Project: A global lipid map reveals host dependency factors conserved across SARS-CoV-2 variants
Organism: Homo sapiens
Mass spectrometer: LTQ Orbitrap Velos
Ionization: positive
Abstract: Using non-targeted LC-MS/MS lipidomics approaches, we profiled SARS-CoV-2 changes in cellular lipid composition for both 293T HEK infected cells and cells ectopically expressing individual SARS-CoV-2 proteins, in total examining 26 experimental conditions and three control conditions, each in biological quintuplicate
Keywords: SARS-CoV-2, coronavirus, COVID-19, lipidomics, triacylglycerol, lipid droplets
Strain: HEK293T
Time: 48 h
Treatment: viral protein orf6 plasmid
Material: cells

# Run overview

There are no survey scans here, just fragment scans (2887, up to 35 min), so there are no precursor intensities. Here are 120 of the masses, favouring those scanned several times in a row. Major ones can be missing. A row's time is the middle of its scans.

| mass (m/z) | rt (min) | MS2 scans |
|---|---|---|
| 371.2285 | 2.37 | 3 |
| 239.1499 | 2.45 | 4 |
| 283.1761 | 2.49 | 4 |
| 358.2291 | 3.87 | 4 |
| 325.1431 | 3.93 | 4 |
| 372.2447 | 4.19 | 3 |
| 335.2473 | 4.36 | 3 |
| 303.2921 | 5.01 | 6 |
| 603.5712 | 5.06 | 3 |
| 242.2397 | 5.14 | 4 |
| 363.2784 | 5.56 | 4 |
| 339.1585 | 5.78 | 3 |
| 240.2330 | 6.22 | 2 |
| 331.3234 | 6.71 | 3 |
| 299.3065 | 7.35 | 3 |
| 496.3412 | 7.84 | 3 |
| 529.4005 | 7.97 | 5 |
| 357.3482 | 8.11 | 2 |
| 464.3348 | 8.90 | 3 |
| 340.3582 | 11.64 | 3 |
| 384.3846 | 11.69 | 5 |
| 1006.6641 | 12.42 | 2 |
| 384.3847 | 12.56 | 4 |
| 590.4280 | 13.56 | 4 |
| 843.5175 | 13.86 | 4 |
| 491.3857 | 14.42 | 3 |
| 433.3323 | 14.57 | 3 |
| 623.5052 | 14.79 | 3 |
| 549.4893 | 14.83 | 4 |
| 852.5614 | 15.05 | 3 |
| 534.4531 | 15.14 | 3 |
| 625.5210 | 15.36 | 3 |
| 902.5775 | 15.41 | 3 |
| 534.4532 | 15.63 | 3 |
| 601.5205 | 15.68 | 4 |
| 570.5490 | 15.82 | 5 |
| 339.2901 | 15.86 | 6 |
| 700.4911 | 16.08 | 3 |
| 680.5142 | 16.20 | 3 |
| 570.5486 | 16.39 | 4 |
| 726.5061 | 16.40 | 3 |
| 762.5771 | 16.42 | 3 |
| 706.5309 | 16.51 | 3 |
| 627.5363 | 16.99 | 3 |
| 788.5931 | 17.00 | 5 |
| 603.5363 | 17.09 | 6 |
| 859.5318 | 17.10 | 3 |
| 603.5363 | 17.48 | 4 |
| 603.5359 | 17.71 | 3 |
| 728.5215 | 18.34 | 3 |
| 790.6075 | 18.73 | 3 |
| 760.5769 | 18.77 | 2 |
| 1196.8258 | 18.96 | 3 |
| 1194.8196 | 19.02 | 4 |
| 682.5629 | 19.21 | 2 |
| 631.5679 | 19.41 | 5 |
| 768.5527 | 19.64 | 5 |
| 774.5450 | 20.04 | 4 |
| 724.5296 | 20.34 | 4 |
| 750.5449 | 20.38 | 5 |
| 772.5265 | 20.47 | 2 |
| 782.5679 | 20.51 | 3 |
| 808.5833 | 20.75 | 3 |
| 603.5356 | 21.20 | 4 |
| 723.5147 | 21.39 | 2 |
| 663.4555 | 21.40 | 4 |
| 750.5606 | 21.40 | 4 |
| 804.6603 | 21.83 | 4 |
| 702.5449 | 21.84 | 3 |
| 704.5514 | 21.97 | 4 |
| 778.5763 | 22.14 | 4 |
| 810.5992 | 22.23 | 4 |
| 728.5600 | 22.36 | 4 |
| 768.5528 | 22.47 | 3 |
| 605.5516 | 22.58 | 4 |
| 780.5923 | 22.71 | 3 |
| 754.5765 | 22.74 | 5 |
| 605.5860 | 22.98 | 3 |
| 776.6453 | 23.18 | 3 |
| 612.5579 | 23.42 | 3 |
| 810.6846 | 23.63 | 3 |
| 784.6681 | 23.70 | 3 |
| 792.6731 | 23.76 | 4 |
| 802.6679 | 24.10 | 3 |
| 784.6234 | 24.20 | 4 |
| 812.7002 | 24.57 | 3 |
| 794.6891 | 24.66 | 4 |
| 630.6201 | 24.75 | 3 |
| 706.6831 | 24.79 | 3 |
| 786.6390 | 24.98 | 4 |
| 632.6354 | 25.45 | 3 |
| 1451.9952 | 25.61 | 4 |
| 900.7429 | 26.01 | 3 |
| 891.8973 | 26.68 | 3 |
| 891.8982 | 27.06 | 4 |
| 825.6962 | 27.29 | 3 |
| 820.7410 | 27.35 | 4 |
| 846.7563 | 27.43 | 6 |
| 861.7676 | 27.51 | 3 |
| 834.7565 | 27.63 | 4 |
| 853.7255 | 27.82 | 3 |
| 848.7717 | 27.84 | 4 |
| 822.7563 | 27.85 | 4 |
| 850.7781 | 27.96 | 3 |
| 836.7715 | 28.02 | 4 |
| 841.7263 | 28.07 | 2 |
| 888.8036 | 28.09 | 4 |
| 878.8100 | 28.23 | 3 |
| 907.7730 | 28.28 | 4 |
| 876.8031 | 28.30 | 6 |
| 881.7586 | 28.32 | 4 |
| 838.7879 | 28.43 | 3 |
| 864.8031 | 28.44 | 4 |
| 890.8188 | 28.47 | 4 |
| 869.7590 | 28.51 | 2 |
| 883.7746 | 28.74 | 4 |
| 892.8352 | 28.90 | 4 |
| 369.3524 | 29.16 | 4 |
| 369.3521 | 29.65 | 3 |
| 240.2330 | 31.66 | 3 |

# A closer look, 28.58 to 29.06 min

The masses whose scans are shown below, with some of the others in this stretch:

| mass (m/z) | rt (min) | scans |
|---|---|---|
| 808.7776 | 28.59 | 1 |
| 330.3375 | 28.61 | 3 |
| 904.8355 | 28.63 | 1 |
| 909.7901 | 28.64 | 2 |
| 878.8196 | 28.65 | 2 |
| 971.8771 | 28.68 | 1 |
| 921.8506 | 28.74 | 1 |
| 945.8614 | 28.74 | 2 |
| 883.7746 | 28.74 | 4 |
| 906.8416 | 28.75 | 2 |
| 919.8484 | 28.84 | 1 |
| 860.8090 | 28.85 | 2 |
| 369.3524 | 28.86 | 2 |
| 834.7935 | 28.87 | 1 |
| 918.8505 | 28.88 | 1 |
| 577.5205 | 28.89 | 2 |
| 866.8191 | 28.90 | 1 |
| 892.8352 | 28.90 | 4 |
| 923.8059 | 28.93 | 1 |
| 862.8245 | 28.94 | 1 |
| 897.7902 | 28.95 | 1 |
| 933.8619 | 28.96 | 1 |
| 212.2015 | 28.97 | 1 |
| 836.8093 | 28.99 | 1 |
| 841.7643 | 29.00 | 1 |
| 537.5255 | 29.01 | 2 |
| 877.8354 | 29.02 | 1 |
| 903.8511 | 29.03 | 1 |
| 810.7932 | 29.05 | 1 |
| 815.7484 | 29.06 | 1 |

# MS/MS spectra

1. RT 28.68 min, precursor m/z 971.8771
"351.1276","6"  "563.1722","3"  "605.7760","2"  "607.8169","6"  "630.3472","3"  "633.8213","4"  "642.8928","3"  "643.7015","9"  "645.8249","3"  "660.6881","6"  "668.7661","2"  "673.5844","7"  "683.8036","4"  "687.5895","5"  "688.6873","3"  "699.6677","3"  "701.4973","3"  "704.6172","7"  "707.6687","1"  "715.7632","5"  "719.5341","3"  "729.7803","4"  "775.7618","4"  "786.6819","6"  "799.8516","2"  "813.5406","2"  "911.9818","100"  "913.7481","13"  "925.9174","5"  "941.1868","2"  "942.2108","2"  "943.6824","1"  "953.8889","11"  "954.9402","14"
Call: Ion formula probably C61H115N2O6+. This ion alone may not settle the call.

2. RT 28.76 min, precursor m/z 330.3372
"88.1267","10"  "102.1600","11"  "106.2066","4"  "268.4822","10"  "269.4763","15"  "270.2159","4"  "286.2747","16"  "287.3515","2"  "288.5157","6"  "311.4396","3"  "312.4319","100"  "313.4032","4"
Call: Composition C20H44NO2+; not identified further. Much of the strong signal is not assigned to this ion.

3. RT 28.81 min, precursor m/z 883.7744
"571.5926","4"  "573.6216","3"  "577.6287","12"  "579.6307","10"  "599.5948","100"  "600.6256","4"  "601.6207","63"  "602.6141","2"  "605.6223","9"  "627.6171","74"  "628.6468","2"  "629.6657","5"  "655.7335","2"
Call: Composition C55H104NaO6+; not identified further. A better scan would help confirm this.

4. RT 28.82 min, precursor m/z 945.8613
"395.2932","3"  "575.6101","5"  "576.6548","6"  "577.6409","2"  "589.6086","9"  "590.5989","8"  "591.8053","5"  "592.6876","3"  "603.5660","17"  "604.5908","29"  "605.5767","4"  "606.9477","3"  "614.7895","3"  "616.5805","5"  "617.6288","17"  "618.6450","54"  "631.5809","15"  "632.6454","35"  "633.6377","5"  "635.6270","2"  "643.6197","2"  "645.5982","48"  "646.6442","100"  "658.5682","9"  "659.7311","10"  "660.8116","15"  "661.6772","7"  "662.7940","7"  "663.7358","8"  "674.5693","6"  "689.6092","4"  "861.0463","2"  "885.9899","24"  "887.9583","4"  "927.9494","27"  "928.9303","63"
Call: Ion formula probably C59H113N2O6+. This ion alone may not settle the call.

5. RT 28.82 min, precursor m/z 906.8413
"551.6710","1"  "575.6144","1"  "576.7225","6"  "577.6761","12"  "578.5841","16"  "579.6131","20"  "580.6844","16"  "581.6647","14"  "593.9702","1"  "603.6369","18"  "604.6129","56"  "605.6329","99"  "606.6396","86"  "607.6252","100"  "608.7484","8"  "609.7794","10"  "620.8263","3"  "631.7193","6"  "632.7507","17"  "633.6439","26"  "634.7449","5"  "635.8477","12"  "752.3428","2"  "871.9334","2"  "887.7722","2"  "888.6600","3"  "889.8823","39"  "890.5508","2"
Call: Ion formula probably C57H110NO6+. What was isolated is the M+2 isotope of that ion.

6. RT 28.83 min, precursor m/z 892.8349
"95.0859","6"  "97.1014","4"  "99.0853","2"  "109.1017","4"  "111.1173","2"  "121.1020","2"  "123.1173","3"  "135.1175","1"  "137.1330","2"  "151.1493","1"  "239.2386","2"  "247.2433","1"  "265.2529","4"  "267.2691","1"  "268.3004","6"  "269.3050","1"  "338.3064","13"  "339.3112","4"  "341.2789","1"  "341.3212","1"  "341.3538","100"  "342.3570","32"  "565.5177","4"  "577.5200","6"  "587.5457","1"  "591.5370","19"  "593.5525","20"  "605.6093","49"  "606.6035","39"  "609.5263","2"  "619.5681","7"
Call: Composition C56H110NO6+; not identified further.

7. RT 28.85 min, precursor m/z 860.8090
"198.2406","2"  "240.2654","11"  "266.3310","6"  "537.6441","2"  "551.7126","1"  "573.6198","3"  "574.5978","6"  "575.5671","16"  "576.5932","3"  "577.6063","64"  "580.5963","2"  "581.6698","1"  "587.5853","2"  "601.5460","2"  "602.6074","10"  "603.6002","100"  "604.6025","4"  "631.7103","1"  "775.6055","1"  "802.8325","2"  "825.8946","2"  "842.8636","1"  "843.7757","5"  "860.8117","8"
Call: Ion formula probably C55H106NO5+.

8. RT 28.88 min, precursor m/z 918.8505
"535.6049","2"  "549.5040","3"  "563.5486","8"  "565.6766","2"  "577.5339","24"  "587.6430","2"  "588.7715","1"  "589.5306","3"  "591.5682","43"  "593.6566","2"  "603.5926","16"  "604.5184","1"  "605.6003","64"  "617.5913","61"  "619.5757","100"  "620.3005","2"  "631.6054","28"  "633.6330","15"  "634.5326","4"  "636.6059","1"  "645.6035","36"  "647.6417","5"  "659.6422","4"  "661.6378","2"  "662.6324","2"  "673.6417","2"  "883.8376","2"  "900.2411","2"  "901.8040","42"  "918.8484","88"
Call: Composition C58H112NO6+; not identified further. A better scan would help confirm this.

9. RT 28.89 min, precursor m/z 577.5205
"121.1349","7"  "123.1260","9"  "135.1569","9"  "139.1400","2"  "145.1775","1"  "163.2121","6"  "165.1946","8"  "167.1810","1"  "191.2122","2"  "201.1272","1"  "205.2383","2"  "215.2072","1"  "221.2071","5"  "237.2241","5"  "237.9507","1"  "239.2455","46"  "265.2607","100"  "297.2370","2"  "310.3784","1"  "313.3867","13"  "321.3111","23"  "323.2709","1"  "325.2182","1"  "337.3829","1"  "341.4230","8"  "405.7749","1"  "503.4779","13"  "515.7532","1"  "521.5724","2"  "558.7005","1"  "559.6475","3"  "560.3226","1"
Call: Composition C37H69O4+; not identified further. A better scan would help confirm this. Much of the strong signal is not assigned to this ion.

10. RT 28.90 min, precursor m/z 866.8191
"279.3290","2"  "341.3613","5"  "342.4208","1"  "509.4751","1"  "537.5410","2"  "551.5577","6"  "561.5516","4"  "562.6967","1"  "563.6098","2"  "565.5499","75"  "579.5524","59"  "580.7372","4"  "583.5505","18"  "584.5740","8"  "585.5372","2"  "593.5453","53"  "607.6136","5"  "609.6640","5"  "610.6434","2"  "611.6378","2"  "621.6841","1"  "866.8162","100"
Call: Composition C54H108NO6+; not identified further.

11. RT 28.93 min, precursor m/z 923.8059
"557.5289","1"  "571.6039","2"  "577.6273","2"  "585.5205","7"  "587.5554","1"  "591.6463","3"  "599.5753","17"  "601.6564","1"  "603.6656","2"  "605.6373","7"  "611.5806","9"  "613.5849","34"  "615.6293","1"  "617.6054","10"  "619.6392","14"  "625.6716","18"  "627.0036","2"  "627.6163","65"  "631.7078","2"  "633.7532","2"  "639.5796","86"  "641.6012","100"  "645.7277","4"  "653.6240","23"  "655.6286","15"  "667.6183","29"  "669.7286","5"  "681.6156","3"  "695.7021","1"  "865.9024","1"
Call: Ion formula probably C58H108NaO6+. This ion alone may not settle the call.

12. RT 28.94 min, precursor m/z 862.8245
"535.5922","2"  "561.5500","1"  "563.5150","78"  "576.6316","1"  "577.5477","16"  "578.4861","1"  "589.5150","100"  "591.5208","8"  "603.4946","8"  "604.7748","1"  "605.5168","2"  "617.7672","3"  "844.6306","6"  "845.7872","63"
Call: Composition C55H108NO5+; not identified further. Much of the strong signal is not assigned to this ion.

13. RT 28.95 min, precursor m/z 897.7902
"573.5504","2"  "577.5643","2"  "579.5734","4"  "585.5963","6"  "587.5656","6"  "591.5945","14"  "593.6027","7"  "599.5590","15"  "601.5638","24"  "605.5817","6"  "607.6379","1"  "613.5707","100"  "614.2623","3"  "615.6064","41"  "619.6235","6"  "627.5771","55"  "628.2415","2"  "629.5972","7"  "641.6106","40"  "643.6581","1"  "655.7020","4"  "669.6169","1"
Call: Composition C56H106NaO6+; not identified further. This ion alone may not settle the call.

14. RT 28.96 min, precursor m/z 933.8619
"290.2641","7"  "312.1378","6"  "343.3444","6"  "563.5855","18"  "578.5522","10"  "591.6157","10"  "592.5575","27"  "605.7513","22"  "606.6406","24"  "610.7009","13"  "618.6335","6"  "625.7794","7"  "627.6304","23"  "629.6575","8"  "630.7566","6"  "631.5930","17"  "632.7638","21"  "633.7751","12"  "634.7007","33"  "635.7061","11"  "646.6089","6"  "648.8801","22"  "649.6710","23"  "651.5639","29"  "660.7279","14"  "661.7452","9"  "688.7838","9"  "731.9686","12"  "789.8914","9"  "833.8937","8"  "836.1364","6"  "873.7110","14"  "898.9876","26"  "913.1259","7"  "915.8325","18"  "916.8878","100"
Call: Ion formula probably C58H113N2O6+. This ion alone may not settle the call.

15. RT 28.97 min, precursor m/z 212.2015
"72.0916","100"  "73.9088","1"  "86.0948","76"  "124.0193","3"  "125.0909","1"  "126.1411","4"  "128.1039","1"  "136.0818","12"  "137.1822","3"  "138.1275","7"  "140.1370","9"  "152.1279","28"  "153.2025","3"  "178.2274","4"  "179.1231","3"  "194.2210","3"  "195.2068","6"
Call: Ion formula probably C13H26NO+. Much of the strong signal is not assigned to this ion.

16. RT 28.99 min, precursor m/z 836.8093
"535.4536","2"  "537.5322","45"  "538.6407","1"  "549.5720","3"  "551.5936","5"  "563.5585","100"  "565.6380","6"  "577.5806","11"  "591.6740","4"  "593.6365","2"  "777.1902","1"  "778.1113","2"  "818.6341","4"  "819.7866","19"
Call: Composition C53H106NO5+; not identified further.

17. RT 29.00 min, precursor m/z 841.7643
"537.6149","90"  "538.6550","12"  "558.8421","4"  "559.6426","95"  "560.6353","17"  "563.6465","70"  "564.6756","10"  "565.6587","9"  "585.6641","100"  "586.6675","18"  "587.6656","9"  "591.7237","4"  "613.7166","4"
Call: Ion formula probably C53H102NaO5+. This ion alone may not settle the call.

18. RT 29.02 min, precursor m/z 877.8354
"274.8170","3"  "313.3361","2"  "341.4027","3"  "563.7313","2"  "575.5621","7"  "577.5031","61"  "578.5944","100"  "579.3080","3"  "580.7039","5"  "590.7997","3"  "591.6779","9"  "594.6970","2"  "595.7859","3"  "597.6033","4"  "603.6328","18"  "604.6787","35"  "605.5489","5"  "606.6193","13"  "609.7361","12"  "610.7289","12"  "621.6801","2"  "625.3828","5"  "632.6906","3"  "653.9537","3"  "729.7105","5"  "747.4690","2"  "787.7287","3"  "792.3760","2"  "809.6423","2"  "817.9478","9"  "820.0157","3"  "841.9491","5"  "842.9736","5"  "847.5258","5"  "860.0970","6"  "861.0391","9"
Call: Ion formula probably C55H109N2O5+. A better scan would help confirm this.

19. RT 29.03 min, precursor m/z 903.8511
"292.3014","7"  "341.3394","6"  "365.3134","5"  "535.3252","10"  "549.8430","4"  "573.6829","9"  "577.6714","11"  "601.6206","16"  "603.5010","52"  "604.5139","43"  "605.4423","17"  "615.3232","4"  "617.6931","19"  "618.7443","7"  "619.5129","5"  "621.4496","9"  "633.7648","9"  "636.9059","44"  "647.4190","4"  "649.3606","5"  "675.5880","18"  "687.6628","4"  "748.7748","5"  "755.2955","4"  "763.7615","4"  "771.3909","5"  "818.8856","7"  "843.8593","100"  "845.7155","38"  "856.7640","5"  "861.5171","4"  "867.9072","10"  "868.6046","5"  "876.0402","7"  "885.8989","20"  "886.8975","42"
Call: Ion formula probably C57H111N2O5+. This ion alone may not settle the call.

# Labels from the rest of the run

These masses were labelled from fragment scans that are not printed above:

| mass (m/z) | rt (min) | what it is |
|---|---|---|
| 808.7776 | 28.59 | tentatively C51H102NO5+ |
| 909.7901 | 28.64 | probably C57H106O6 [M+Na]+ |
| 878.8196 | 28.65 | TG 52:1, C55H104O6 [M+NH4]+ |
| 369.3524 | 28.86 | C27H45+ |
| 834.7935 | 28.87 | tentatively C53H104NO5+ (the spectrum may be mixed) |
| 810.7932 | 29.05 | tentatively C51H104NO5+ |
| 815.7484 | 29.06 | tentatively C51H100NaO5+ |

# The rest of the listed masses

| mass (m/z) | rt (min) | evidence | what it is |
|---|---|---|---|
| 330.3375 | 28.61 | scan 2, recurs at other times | probably C20H44NO2+ (the spectrum may be mixed) (perhaps background, or a peak's tail) |
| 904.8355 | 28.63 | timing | probably [M+NH4]+ of the molecule that gives 909.7901 (C57H106O6) |
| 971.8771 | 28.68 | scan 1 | tentatively C61H115N2O6+ |
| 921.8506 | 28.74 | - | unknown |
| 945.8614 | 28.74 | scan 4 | tentatively C59H113N2O6+ |
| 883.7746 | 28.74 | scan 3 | probably C55H104NaO6+ |
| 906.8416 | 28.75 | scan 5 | perhaps an isotope peak of C57H110NO6+ |
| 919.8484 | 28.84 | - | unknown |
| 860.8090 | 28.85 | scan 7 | tentatively C55H106NO5+ |
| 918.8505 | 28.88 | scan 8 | probably C58H112NO6+ |
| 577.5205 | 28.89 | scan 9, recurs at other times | probably C37H69O4+ (the spectrum may be mixed) (perhaps background, or a peak's tail) |
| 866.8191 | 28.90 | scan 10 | probably C54H108NO6+ |
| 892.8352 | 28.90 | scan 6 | probably C56H110NO6+ |
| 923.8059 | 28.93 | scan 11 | tentatively C58H108NaO6+ |
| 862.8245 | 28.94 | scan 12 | probably C55H108NO5+ (the spectrum may be mixed) |
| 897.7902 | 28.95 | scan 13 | probably C56H106NaO6+ |
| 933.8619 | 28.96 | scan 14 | tentatively C58H113N2O6+ |
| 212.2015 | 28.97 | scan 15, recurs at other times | tentatively C13H26NO+ (the spectrum may be mixed) (perhaps background, or a peak's tail) |
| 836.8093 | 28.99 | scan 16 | probably C53H106NO5+ |
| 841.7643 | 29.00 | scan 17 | tentatively C53H102NaO5+ |
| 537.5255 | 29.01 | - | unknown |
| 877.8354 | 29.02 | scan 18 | tentatively C55H109N2O5+ |
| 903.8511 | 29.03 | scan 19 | tentatively C57H111N2O5+ |

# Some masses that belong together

- At 28.64 min, 2 masses probably come from one molecule, C57H106O6: 909.7901 [M+Na]+ and 904.8355 [M+NH4]+.